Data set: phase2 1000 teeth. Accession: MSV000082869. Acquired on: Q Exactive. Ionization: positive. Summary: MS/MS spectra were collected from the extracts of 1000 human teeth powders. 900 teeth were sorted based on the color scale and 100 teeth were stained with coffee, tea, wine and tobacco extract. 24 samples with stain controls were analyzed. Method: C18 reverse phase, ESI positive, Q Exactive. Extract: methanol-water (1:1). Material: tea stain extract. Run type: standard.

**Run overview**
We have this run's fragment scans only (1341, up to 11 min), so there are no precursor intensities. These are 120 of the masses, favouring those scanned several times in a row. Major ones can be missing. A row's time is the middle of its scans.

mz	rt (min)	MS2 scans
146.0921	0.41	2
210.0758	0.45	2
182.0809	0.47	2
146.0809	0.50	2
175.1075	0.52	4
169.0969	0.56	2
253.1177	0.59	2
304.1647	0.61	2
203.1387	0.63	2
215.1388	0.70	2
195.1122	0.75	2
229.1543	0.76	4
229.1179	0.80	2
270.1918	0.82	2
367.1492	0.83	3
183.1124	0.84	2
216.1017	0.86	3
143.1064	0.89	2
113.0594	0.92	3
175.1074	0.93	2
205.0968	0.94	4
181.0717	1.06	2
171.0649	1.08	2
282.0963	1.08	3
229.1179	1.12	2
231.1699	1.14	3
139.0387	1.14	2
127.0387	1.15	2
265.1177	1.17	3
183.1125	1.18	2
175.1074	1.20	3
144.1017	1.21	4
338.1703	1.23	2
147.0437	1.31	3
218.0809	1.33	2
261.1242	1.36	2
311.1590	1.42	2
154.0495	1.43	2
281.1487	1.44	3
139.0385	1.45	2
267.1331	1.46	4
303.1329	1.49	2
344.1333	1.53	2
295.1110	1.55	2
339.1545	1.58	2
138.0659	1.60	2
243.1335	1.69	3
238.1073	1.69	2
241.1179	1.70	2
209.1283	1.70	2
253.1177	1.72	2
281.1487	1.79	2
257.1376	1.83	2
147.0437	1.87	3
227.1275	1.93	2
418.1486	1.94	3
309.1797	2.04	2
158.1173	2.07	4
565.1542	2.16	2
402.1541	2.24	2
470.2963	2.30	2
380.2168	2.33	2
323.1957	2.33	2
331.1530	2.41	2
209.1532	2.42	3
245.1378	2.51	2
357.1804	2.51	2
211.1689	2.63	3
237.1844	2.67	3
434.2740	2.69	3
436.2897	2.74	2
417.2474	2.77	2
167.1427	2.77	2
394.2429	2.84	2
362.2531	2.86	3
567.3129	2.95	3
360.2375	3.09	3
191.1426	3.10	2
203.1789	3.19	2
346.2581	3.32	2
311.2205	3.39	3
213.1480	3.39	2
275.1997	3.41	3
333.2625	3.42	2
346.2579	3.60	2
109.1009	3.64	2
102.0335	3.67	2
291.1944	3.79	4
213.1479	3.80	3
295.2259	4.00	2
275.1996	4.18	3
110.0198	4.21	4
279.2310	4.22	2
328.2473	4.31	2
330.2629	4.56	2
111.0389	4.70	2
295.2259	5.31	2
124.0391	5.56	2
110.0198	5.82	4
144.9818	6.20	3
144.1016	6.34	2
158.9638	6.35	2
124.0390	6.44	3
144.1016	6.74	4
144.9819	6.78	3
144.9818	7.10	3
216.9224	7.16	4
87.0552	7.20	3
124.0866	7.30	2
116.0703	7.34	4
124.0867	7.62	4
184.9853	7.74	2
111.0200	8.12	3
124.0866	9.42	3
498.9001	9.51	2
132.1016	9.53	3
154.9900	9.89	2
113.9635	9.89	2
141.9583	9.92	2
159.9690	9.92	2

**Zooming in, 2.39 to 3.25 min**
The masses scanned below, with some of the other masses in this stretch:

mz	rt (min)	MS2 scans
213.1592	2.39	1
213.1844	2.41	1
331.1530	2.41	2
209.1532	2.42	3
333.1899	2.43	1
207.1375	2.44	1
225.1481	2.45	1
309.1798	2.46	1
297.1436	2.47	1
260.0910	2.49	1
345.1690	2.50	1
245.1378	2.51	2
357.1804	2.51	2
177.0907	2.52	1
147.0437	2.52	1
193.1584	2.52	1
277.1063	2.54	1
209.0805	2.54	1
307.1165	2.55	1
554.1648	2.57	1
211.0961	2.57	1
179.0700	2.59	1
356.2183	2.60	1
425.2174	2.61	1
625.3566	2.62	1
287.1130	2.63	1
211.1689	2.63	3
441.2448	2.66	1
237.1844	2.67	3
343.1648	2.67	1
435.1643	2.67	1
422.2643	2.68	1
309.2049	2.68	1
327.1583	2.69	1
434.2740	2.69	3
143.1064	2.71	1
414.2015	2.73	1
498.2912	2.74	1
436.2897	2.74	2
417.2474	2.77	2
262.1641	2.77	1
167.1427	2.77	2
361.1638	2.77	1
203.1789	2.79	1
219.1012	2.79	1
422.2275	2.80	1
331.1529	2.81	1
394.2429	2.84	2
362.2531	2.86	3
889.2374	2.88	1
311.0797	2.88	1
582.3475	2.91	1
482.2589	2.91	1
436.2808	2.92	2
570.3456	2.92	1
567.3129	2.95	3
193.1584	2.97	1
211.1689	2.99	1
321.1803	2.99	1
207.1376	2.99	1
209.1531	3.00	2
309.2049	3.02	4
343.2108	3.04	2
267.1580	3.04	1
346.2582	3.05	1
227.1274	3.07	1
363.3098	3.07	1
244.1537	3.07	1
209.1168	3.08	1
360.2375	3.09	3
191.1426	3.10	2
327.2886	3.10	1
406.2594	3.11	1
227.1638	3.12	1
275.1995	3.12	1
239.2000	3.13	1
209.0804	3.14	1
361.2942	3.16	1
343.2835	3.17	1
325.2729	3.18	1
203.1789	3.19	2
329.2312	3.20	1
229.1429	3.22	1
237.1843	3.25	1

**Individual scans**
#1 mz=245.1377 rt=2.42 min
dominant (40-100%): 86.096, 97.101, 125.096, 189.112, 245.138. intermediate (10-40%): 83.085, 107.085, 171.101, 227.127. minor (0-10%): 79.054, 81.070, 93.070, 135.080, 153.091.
Precursor loses H2O to 227.127, C6H10O5 to 83.085. Small ions: 171.101 C9H15O3+, 125.096 C8H13O+, 107.085 C8H11+, 97.101 C7H13+, 93.070 C7H9+, 86.096 C5H12N+, 83.085 C6H11+, 81.070 C6H9+, 79.054 C6H7+. Often a marker: 86.096 (leucine or isoleucine immonium); isomers are possible. Formula: undetermined. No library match.

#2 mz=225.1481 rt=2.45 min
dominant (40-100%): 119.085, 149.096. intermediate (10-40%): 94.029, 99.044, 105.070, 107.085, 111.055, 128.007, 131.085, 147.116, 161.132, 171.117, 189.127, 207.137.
C13H21O3+; most likely C13H20O3 as [M+H]+. No structure assigned.
Fragment ions: 189.127 C13H17O+ | 171.117 C13H15+ | 161.132 C12H17+ | 149.096 C10H13O+ | 147.116 C11H15+ | 131.085 C10H11+ | 119.085 C9H11+ | 107.085 C8H11+ | 105.070 C8H9+ | 99.044 C5H7O2+

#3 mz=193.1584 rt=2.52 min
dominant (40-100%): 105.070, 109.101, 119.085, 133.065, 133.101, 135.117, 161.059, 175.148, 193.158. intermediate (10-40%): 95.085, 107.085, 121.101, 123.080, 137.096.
Ion formula C13H21O+; adduct and structure open.
Fragment ions: 193.158 precursor | 175.148 C13H19+ | 137.096 C9H13O+ | 135.117 C10H15+ | 133.101 C10H13+ | 123.080 C8H11O+ | 121.101 C9H13+ | 119.085 C9H11+ | 109.101 C8H13+ | 107.085 C8H11+ | 105.070 C8H9+ | 95.085 C7H11+

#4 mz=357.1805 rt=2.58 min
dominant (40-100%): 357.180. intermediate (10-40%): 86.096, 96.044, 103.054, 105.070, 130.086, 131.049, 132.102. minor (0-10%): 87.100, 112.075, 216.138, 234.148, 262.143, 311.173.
C20H25N2O4+; most likely C20H24N2O4 as [M+H]+. No structure assigned. A better scan would help confirm this.
Fragment ions: 357.180 precursor | 262.143 C15H20NO3+ | 234.148 C14H20NO2+ | 216.138 C14H18NO+ | 132.102 C6H14NO2+ | 131.049 C9H7O+ | 130.086 C6H12NO2+ | 112.075 C6H10NO+ | 105.070 C8H9+ | 103.054 C8H7+ | 96.044 C5H6NO+ | 86.096 C5H12N+

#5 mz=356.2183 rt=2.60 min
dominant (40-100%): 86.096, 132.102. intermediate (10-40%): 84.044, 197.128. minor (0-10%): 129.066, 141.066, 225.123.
Ion formula C17H30N3O5+; adduct and structure open.
Fragment ions: 197.128 C10H17N2O2+ | 132.102 C6H14NO2+ | 129.066 C5H9N2O2+ | 86.096 C5H12N+ | 84.044 C4H6NO+

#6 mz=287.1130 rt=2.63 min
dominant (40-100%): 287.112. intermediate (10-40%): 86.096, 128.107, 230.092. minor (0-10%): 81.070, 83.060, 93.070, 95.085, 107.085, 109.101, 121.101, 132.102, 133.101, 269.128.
Ion formula C14H15N4O3+; adduct and structure open. A better scan would help confirm this.

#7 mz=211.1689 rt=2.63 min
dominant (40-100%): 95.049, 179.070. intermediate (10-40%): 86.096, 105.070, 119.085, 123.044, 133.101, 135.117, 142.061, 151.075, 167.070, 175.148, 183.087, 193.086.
Precursor loses 2 H2O to 175.148. Small ions: 135.117 C10H15+, 95.049 C6H7O+. Formula: undetermined. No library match.

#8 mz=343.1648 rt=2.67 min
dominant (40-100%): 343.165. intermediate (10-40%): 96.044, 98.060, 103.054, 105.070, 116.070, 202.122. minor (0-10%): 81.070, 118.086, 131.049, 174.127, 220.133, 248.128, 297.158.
Ion formula C19H23N2O4+; adduct and structure open.
Fragment ions: 343.165 precursor | 248.128 C14H18NO3+ | 220.133 C13H18NO2+ | 202.122 C13H16NO+ | 174.127 C12H16N+ | 131.049 C9H7O+ | 118.086 C5H12NO2+ | 116.070 C5H10NO2+ | 105.070 C8H9+ | 103.054 C8H7+ | 98.060 C5H8NO+ | 96.044 C5H6NO+ | 81.070 C6H9+

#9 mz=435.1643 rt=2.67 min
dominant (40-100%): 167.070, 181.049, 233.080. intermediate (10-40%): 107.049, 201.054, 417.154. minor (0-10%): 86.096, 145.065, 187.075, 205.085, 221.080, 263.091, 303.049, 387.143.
C22H27O9+; most likely C22H26O9 as [M+H]+. No structure assigned. Likely class: Furanoid lignans.
Fragment ions: 417.154 C22H25O8+ | 387.143 C21H23O7+ | 303.049 C15H11O7+ | 263.091 C14H15O5+ | 233.080 C13H13O4+ | 221.080 C12H13O4+ | 205.085 C12H13O3+ | 201.054 C12H9O3+ | 187.075 C12H11O2+ | 181.049 C9H9O4+ | 167.070 C9H11O3+ | 145.065 C10H9O+ | 107.049 C7H7O+
Structure candidates for C22H26O9 [M+H]+, most likely first: Ciwujiatone, COc1cc(C(=O)C2COC(c3cc(OC)c(O)c(OC)c3)C2CO)cc(OC)c1O, p=45% | COc1cc(C2OCC3C2COC3(O)c2cc(OC)c(O)c(OC)c2)cc(OC)c1O (in silico), p=3% | other, p=52%

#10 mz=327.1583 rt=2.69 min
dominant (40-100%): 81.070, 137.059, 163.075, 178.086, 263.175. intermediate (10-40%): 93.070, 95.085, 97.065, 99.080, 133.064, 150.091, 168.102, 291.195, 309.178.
Small ions: 150.091 C9H12NO+, 99.080 C6H11O+, 97.065 C6H9O+, 95.085 C7H11+, 93.070 C7H9+, 81.070 C6H9+. Formula: undetermined. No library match.

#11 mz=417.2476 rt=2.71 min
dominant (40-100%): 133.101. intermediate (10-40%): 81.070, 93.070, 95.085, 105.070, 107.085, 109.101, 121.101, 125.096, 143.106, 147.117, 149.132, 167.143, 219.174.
C21H37O8+; most likely C21H36O8 as [M+H]+. No structure assigned.
Fragment ions: 219.174 C15H23O+ | 167.143 C11H19O+ | 149.132 C11H17+ | 147.117 C11H15+ | 143.106 C8H15O2+ | 133.101 C10H13+ | 125.096 C8H13O+ | 121.101 C9H13+ | 109.101 C8H13+ | 107.085 C8H11+ | 105.070 C8H9+ | 95.085 C7H11+ | 93.070 C7H9+ | 81.070 C6H9+

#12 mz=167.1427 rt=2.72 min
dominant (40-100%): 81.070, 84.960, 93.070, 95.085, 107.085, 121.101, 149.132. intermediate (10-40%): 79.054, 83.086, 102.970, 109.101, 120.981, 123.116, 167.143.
C11H19O+; most likely C11H18O as [M+H]+. No structure assigned.
Fragment ions: 167.143 precursor | 149.132 C11H17+ | 123.116 C9H15+ | 121.101 C9H13+ | 109.101 C8H13+ | 107.085 C8H11+ | 95.085 C7H11+ | 93.070 C7H9+ | 83.086 C6H11+ | 81.070 C6H9+ | 79.054 C6H7+

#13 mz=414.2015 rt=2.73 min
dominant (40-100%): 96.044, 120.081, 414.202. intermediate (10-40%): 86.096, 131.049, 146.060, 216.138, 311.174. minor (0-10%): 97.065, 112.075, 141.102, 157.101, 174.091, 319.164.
C22H28N3O5+; most likely C22H27N3O5 as [M+H]+. No structure assigned.
Fragment ions: 414.202 precursor | 319.164 C17H23N2O4+ | 311.174 C19H23N2O2+ | 216.138 C14H18NO+ | 174.091 C11H12NO+ | 157.101 C12H13+ | 146.060 C9H8NO+ | 141.102 C7H13N2O+ | 131.049 C9H7O+ | 120.081 C8H10N+ | 112.075 C6H10NO+ | 97.065 C6H9O+ | 96.044 C5H6NO+ | 86.096 C5H12N+

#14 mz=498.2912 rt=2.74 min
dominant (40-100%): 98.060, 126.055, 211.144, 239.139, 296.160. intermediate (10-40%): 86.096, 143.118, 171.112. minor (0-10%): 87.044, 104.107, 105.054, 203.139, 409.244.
C23H40N5O7+; most likely C23H39N5O7 as [M+H]+. No structure assigned.
Fragment ions: 409.244 C20H33N4O5+ | 296.160 C14H22N3O4+ | 239.139 C12H19N2O3+ | 211.144 C11H19N2O2+ | 171.112 C8H15N2O2+ | 143.118 C7H15N2O+ | 126.055 C6H8NO2+ | 105.054 C4H9O3+ | 104.107 C5H14NO+ | 98.060 C5H8NO+ | 87.044 C4H7O2+ | 86.096 C5H12N+

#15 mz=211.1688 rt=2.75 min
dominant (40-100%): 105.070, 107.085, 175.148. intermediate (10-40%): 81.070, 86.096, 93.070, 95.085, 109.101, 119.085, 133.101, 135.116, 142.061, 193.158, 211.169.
Precursor loses H2O to 193.158, 2 H2O to 175.148. Small ions: 135.116 C10H15+, 109.101 C8H13+, 107.085 C8H11+, 95.085 C7H11+, 93.070 C7H9+, 81.070 C6H9+. Formula: undetermined. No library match.

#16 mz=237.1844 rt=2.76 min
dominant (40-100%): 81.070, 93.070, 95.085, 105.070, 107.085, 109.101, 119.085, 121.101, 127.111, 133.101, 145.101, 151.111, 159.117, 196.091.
C15H25O2+; most likely C15H24O2 as [M+H]+. No structure assigned.
Fragment ions: 159.117 C12H15+ | 151.111 C10H15O+ | 133.101 C10H13+ | 127.111 C8H15O+ | 121.101 C9H13+ | 119.085 C9H11+ | 109.101 C8H13+ | 107.085 C8H11+ | 105.070 C8H9+ | 95.085 C7H11+ | 93.070 C7H9+ | 81.070 C6H9+

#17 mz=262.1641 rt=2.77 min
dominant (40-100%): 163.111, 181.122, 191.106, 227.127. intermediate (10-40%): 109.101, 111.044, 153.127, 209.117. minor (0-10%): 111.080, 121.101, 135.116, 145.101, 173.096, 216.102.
C12H24NO5+; most likely C12H20O5 as [M+NH4]+. No structure assigned.
Fragment ions: 227.127 C12H19O4+ | 209.117 C12H17O3+ | 191.106 C12H15O2+ | 181.122 C11H17O2+ | 173.096 C12H13O+ | 163.111 C11H15O+ | 153.127 C10H17O+ | 145.101 C11H13+ | 135.116 C10H15+ | 121.101 C9H13+ | 111.080 C7H11O+ | 111.044 C6H7O2+ | 109.101 C8H13+

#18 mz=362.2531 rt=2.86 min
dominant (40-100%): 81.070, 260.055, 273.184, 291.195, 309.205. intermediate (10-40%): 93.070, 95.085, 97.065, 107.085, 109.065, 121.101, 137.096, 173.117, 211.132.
C18H36NO6+; most likely C18H32O6 as [M+NH4]+. No structure assigned.
Fragment ions: 309.205 C18H29O4+ | 291.195 C18H27O3+ | 273.184 C18H25O2+ | 173.117 C9H17O3+ | 137.096 C9H13O+ | 121.101 C9H13+ | 109.065 C7H9O+ | 107.085 C8H11+ | 97.065 C6H9O+ | 95.085 C7H11+ | 93.070 C7H9+ | 81.070 C6H9+
Structure candidates for C18H32O6 [M+NH4]+, most likely first: delta14-10-PhytoF, CCC(O)C=CC1OC(C(O)CCCCCCCC(=O)O)CC1O, p=13% | delta14-9-PhytoF, CCC(O)C=CC(O)C1CC(O)C(CCCCCCCC(=O)O)O1, p=9% | delta10-13-PhytoF, CCC1OC(C(O)C=CC(O)CCCCCCCC(=O)O)CC1O, p=4% | FA 18:2+4O, CCC(O)C1CC(O)C(C=CC(O)CCCCCCCC(=O)O)O1, p=4% | other, p=70%

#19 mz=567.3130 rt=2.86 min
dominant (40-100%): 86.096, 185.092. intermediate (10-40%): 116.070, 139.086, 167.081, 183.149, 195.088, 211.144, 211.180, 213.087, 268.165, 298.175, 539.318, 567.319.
Ion formula probably C26H43N6O8+. A better scan would help confirm this.
Fragment ions: 567.319 precursor | 539.318 C25H43N6O7+ | 298.175 C14H24N3O4+ | 268.165 C13H22N3O3+ | 213.087 C9H13N2O4+ | 211.180 C12H23N2O+ | 211.144 C11H19N2O2+ | 195.088 C8H11N4O2+ | 185.092 C8H13N2O3+ | 183.149 C10H19N2O+ | 167.081 C8H11N2O2+ | 139.086 C7H11N2O+ | 116.070 C5H10NO2+ | 86.096 C5H12N+

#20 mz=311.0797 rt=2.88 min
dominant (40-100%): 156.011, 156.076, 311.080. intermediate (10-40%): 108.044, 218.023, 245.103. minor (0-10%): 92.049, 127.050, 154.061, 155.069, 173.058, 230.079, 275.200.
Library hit: Sulfadimethoxine; C12H14N4O4S; [M+H]+; COc1cc(NS(=O)(=O)c2ccc(N)cc2)nc(OC)n1.
Fragment ions: 311.080 precursor | 245.103 C12H13N4O2+ | 218.023 C6H8N3O4S+ | 156.076 C6H10N3O2+ | 156.011 C6H6NO2S+ | 154.061 C6H8N3O2+ | 127.050 C5H7N2O2+ | 108.044 C6H6NO+ | 92.049 C6H6N+

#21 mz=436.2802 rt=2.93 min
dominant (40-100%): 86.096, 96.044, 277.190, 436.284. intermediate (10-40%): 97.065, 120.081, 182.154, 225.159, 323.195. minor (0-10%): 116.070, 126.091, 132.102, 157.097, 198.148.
Small ions: 157.097 C7H13N2O2+, 126.091 C7H12NO+, 120.081 C8H10N+, 116.070 C5H10NO2+, 97.065 C6H9O+, 96.044 C5H6NO+, 86.096 C5H12N+. Often a marker: 86.096 (leucine or isoleucine immonium); isomers are possible. Tentative formulas, best first: C23H38N3O5+, score 0.34. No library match.

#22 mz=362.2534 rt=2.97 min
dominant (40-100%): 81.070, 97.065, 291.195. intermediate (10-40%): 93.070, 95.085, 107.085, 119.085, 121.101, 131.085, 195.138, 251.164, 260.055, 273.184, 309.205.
C18H36NO6+; most likely C18H32O6 as [M+NH4]+. No structure assigned.
Fragment ions: 309.205 C18H29O4+ | 291.195 C18H27O3+ | 273.184 C18H25O2+ | 251.164 C15H23O3+ | 195.138 C12H19O2+ | 131.085 C10H11+ | 121.101 C9H13+ | 119.085 C9H11+ | 107.085 C8H11+ | 97.065 C6H9O+ | 95.085 C7H11+ | 93.070 C7H9+ | 81.070 C6H9+
Structure candidates for C18H32O6 [M+NH4]+, most likely first: delta10-13-PhytoF, CCC1OC(C(O)C=CC(O)CCCCCCCC(=O)O)CC1O, p=6% | delta14-10-PhytoF, CCC(O)C=CC1OC(C(O)CCCCCCCC(=O)O)CC1O, p=6% | delta14-9-PhytoF, CCC(O)C=CC(O)C1CC(O)C(CCCCCCCC(=O)O)O1, p=5% | FA 18:2+4O, CCC(O)C1CC(O)C(C=CC(O)CCCCCCCC(=O)O)O1, p=4% | other, p=79%

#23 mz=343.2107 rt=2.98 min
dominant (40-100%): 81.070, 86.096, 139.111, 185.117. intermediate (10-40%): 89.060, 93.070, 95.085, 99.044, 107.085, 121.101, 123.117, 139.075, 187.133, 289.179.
Precursor loses 3 H2O to 289.179. Small ions: 139.111 C9H15O+, 123.117 C9H15+, 121.101 C9H13+, 107.085 C8H11+, 99.044 C5H7O2+, 95.085 C7H11+, 93.070 C7H9+, 89.060 C4H9O2+, 86.096 C5H12N+, 81.070 C6H9+. Often a marker: 89.060 (polyethylene glycol unit), 86.096 (leucine or isoleucine immonium); isomers are possible. Formula: undetermined. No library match.

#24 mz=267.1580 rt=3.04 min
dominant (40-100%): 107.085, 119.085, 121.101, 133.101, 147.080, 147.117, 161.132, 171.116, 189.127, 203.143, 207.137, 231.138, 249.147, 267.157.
Ion formula C15H23O4+; adduct and structure open.
Fragment ions: 267.157 precursor | 231.138 C15H19O2+ | 207.137 C13H19O2+ | 203.143 C14H19O+ | 189.127 C13H17O+ | 171.116 C13H15+ | 161.132 C12H17+ | 147.117 C11H15+ | 147.080 C10H11O+ | 133.101 C10H13+ | 121.101 C9H13+ | 119.085 C9H11+ | 107.085 C8H11+

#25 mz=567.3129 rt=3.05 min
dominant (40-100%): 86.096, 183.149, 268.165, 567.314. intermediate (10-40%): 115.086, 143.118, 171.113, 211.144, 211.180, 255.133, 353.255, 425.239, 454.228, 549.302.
Ion formula probably C26H43N6O8+.
Fragment ions: 567.314 precursor | 549.302 C26H41N6O7+ | 454.228 C20H32N5O7+ | 425.239 C20H33N4O6+ | 268.165 C13H22N3O3+ | 255.133 C12H19N2O4+ | 211.180 C12H23N2O+ | 211.144 C11H19N2O2+ | 183.149 C10H19N2O+ | 171.113 C8H15N2O2+ | 143.118 C7H15N2O+ | 115.086 C5H11N2O+ | 86.096 C5H12N+
Structure candidates for C26H42N6O8 [M+H]+, most likely first: CCC(C)C1NC(=O)C2CCCN2C(=O)C(CCC(=O)O)NC(=O)CNC(=O)C(CC(C)C)NC(=O)CNC1=O (in silico), p=5% | CCC(C)C1NC(=O)CNC(=O)C(CC(C)C)NC(=O)C2CCCN2C(=O)CNC(=O)C(CCC(=O)O)NC1=O (in silico), p=4% | CC(C)CC1NC(=O)C2CCCN2C(=O)C(CC(C)C)NC(=O)CNC(=O)C(CCC(=O)O)NC(=O)CNC1=O (in silico), p=3% | other, p=88%

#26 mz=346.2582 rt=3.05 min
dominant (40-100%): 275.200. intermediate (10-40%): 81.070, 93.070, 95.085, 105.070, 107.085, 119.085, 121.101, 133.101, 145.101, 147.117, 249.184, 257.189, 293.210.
C18H36NO5+; most likely C18H32O5 as [M+NH4]+. No structure assigned.
Fragment ions: 293.210 C18H29O3+ | 275.200 C18H27O2+ | 257.189 C18H25O+ | 249.184 C16H25O2+ | 147.117 C11H15+ | 145.101 C11H13+ | 133.101 C10H13+ | 121.101 C9H13+ | 119.085 C9H11+ | 107.085 C8H11+ | 105.070 C8H9+ | 95.085 C7H11+ | 93.070 C7H9+ | 81.070 C6H9+

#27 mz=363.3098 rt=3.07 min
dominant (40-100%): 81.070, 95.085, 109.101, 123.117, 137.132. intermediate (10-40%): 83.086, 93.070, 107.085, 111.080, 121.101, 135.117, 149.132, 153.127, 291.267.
C20H43O5+; most likely C20H42O5 as [M+H]+. No structure assigned.
Fragment ions: 291.267 C20H35O+ | 153.127 C10H17O+ | 149.132 C11H17+ | 137.132 C10H17+ | 135.117 C10H15+ | 123.117 C9H15+ | 121.101 C9H13+ | 111.080 C7H11O+ | 109.101 C8H13+ | 107.085 C8H11+ | 95.085 C7H11+ | 93.070 C7H9+ | 83.086 C6H11+ | 81.070 C6H9+

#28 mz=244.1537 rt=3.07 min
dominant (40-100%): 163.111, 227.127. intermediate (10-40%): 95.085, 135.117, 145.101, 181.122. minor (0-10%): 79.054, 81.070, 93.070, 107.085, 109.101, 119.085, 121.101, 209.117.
Ion formula C12H22NO4+; adduct and structure open.
Fragment ions: 227.127 C12H19O4+ | 181.122 C11H17O2+ | 163.111 C11H15O+ | 145.101 C11H13+ | 135.117 C10H15+ | 121.101 C9H13+ | 107.085 C8H11+ | 95.085 C7H11+ | 93.070 C7H9+

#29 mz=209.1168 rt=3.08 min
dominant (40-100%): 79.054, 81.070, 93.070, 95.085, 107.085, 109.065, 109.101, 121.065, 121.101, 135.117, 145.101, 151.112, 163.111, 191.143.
Ion formula C12H17O3+; adduct and structure open.
Fragment ions: 163.111 C11H15O+ | 151.112 C10H15O+ | 145.101 C11H13+ | 135.117 C10H15+ | 121.101 C9H13+ | 121.065 C8H9O+ | 109.101 C8H13+ | 109.065 C7H9O+ | 107.085 C8H11+ | 95.085 C7H11+ | 93.070 C7H9+ | 81.070 C6H9+ | 79.054 C6H7+

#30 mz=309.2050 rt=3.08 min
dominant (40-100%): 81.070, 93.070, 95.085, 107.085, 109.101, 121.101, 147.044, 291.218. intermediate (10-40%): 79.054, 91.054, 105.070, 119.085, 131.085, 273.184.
Ion formula probably C18H29O4+.
Fragment ions: 273.184 C18H25O2+ | 147.044 C9H7O2+ | 131.085 C10H11+ | 121.101 C9H13+ | 119.085 C9H11+ | 109.101 C8H13+ | 107.085 C8H11+ | 105.070 C8H9+ | 95.085 C7H11+ | 93.070 C7H9+ | 91.054 C7H7+ | 81.070 C6H9+ | 79.054 C6H7+

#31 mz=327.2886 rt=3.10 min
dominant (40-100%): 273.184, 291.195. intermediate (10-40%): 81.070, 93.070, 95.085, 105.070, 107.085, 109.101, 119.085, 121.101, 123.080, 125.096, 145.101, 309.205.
Elutes with scan 27, and the two masses fit one molecule, C20H42O5, as [M+H]+ there and [M+H-2H2O]+ here. So this ion is probably C20H39O3+.
Fragment ions: 145.101 C11H13+ | 125.096 C8H13O+ | 123.080 C8H11O+ | 121.101 C9H13+ | 119.085 C9H11+ | 109.101 C8H13+ | 107.085 C8H11+ | 105.070 C8H9+ | 95.085 C7H11+ | 93.070 C7H9+ | 81.070 C6H9+

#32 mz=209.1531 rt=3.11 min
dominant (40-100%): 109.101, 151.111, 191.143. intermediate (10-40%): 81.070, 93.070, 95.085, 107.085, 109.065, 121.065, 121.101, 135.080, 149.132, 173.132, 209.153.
Ion formula C13H21O2+; adduct and structure open.
Fragment ions: 209.153 precursor | 191.143 C13H19O+ | 173.132 C13H17+ | 151.111 C10H15O+ | 149.132 C11H17+ | 135.080 C9H11O+ | 121.101 C9H13+ | 121.065 C8H9O+ | 109.101 C8H13+ | 109.065 C7H9O+ | 107.085 C8H11+ | 95.085 C7H11+ | 93.070 C7H9+ | 81.070 C6H9+

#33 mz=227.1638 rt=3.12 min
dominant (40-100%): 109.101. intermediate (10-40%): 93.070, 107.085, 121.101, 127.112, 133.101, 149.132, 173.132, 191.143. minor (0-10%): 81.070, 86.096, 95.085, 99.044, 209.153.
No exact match. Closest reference: 7-methylidene-10-oxo-4-propan-2-ylundec-5-enoic acid, C=C(C=CC(CCC(=O)O)C(C)C)CCC(C)=O ([M+H]+ 253.1798), shifted by -26.0157 (-C2H2). (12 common, 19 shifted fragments) Likely C13H22O3, observed as [M+H]+. The formula is firmer than the structure.
Fragment ions: 209.153 C13H21O2+ | 191.143 C13H19O+ | 173.132 C13H17+ | 149.132 C11H17+ | 133.101 C10H13+ | 127.112 C8H15O+ | 121.101 C9H13+ | 109.101 C8H13+ | 107.085 C8H11+ | 99.044 C5H7O2+ | 95.085 C7H11+ | 93.070 C7H9+ | 81.070 C6H9+

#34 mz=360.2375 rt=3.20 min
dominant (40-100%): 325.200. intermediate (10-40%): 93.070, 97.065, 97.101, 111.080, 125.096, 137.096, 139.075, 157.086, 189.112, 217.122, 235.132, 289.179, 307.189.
C18H34NO6+; most likely C18H30O6 as [M+NH4]+. No structure assigned.
Fragment ions: 325.200 C18H29O5+ | 307.189 C18H27O4+ | 289.179 C18H25O3+ | 189.112 C9H17O4+ | 157.086 C8H13O3+ | 139.075 C8H11O2+ | 137.096 C9H13O+ | 125.096 C8H13O+ | 111.080 C7H11O+ | 97.101 C7H13+ | 97.065 C6H9O+ | 93.070 C7H9+

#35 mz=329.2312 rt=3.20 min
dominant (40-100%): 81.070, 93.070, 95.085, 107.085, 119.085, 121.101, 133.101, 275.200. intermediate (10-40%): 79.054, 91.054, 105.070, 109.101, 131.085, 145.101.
Ion formula probably C18H33O5+.
Fragment ions: 275.200 C18H27O2+ | 145.101 C11H13+ | 133.101 C10H13+ | 131.085 C10H11+ | 121.101 C9H13+ | 119.085 C9H11+ | 109.101 C8H13+ | 107.085 C8H11+ | 105.070 C8H9+ | 95.085 C7H11+ | 93.070 C7H9+ | 91.054 C7H7+ | 81.070 C6H9+ | 79.054 C6H7+

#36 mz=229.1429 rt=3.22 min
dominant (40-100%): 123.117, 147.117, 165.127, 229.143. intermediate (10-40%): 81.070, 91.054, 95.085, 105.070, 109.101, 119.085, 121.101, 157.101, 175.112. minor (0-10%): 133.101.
Tentative: FA 12:2;O2 (C12H20O4, [M+H]+). The places of the oxygens and of any double bond are not determined.
Fragment ions: 229.143 precursor | 175.112 C12H15O+ | 165.127 C11H17O+ | 157.101 C12H13+ | 147.117 C11H15+ | 133.101 C10H13+ | 123.117 C9H15+ | 121.101 C9H13+ | 119.085 C9H11+ | 109.101 C8H13+ | 105.070 C8H9+ | 95.085 C7H11+ | 91.054 C7H7+ | 81.070 C6H9+

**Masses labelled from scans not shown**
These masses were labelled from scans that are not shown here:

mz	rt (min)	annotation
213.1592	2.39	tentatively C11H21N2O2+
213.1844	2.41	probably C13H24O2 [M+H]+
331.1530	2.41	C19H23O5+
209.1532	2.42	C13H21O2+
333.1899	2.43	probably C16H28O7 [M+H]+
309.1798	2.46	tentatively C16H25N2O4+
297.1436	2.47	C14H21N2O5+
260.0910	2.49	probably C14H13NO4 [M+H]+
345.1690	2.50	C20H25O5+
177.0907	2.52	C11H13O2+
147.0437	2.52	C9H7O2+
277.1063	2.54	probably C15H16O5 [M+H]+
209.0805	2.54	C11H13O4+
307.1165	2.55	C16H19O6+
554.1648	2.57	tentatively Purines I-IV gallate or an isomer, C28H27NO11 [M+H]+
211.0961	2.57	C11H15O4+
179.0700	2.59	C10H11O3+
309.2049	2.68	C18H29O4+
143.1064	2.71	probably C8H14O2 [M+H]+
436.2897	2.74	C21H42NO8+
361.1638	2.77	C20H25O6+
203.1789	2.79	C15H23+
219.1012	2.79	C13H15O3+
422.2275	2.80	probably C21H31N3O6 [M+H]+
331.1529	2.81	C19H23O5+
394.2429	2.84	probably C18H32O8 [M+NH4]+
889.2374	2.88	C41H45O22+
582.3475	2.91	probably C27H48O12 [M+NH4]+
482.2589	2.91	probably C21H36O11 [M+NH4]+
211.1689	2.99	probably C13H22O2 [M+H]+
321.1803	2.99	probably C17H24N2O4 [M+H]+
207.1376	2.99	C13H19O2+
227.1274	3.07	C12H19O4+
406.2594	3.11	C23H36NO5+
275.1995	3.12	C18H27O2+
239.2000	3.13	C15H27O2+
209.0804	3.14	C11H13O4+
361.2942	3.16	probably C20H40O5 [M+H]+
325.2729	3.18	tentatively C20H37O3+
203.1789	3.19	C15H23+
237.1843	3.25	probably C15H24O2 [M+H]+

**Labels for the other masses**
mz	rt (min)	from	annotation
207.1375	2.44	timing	probably [M+H-H2O]+ of the molecule that gives 225.1481 (C13H20O3)
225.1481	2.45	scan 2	probably C13H20O3 [M+H]+
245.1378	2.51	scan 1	unknown
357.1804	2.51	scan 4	probably C20H24N2O4 [M+H]+
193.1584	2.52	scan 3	C13H21O+
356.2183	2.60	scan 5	C17H30N3O5+
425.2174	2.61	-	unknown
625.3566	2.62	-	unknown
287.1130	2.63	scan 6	probably C14H15N4O3+
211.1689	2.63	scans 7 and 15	unknown
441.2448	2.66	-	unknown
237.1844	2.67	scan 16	probably C15H24O2 [M+H]+
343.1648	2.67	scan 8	C19H23N2O4+
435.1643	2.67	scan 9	probably C22H26O9 [M+H]+
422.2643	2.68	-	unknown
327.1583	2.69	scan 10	unknown
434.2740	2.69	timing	probably [M+NH4]+ of the molecule that gives 417.2474 (C21H36O8)
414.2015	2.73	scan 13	probably C22H27N3O5 [M+H]+
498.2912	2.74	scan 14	probably C23H39N5O7 [M+H]+
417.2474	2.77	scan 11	probably C21H36O8 [M+H]+
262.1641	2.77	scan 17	probably C12H20O5 [M+NH4]+
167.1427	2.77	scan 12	probably C11H18O [M+H]+
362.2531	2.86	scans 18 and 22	probably C18H32O6 [M+NH4]+
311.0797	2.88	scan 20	putatively Sulfadimethoxine, C12H14N4O4S [M+H]+, often an added standard
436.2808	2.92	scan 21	unknown
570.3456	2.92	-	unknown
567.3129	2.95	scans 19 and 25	tentatively C26H43N6O8+
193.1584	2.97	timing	probably [M+H-H2O]+ of the molecule that gives 211.1689 (C13H22O2)
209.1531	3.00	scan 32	C13H21O2+
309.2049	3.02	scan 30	tentatively C18H29O4+
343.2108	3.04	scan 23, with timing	probably [M+H]+ of the molecule that gives 360.2375 (C18H30O6)
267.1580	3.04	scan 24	C15H23O4+
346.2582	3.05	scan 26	probably C18H32O5 [M+NH4]+
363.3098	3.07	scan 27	probably C20H42O5 [M+H]+
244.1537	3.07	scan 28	C12H22NO4+
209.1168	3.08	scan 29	C12H17O3+
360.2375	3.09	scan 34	probably C18H30O6 [M+NH4]+
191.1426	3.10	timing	probably [M+H-2H2O]+ of the molecule that gives 227.1638 (C13H22O3)
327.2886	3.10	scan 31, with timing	probably [M+H-2H2O]+ of the molecule that gives 363.3098 (C20H42O5)
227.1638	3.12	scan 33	probably C13H22O3 [M+H]+
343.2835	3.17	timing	probably [M+H-H2O]+ of the molecule that gives 361.2942 (C20H40O5)
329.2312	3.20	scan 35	tentatively C18H33O5+
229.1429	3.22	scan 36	tentatively FA 12:2;O2 or an isomer, C12H20O4 [M+H]+

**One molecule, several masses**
- At 2.45 min, 2 masses probably come from one molecule, C13H20O3: 225.1481 [M+H]+ and 207.1375 [M+H-H2O]+.
- At 2.77 min, 2 masses probably come from one molecule, C21H36O8: 417.2474 [M+H]+ and 434.2740 [M+NH4]+.
- At 2.99 min, 2 masses probably come from one molecule, C13H22O2: 211.1689 [M+H]+ and 193.1584 [M+H-H2O]+.
- At 3.07 min, 2 masses probably come from one molecule, C20H42O5: 363.3098 [M+H]+ and 327.2886 [M+H-2H2O]+.
- At 3.09 min, 2 masses probably come from one molecule, C18H30O6: 360.2375 [M+NH4]+ and 343.2108 [M+H]+.
- At 3.12 min, 2 masses probably come from one molecule, C13H22O3: 227.1638 [M+H]+ and 191.1426 [M+H-2H2O]+.
- At 3.16 min, 2 masses probably come from one molecule, C20H40O5: 361.2942 [M+H]+ and 343.2835 [M+H-H2O]+.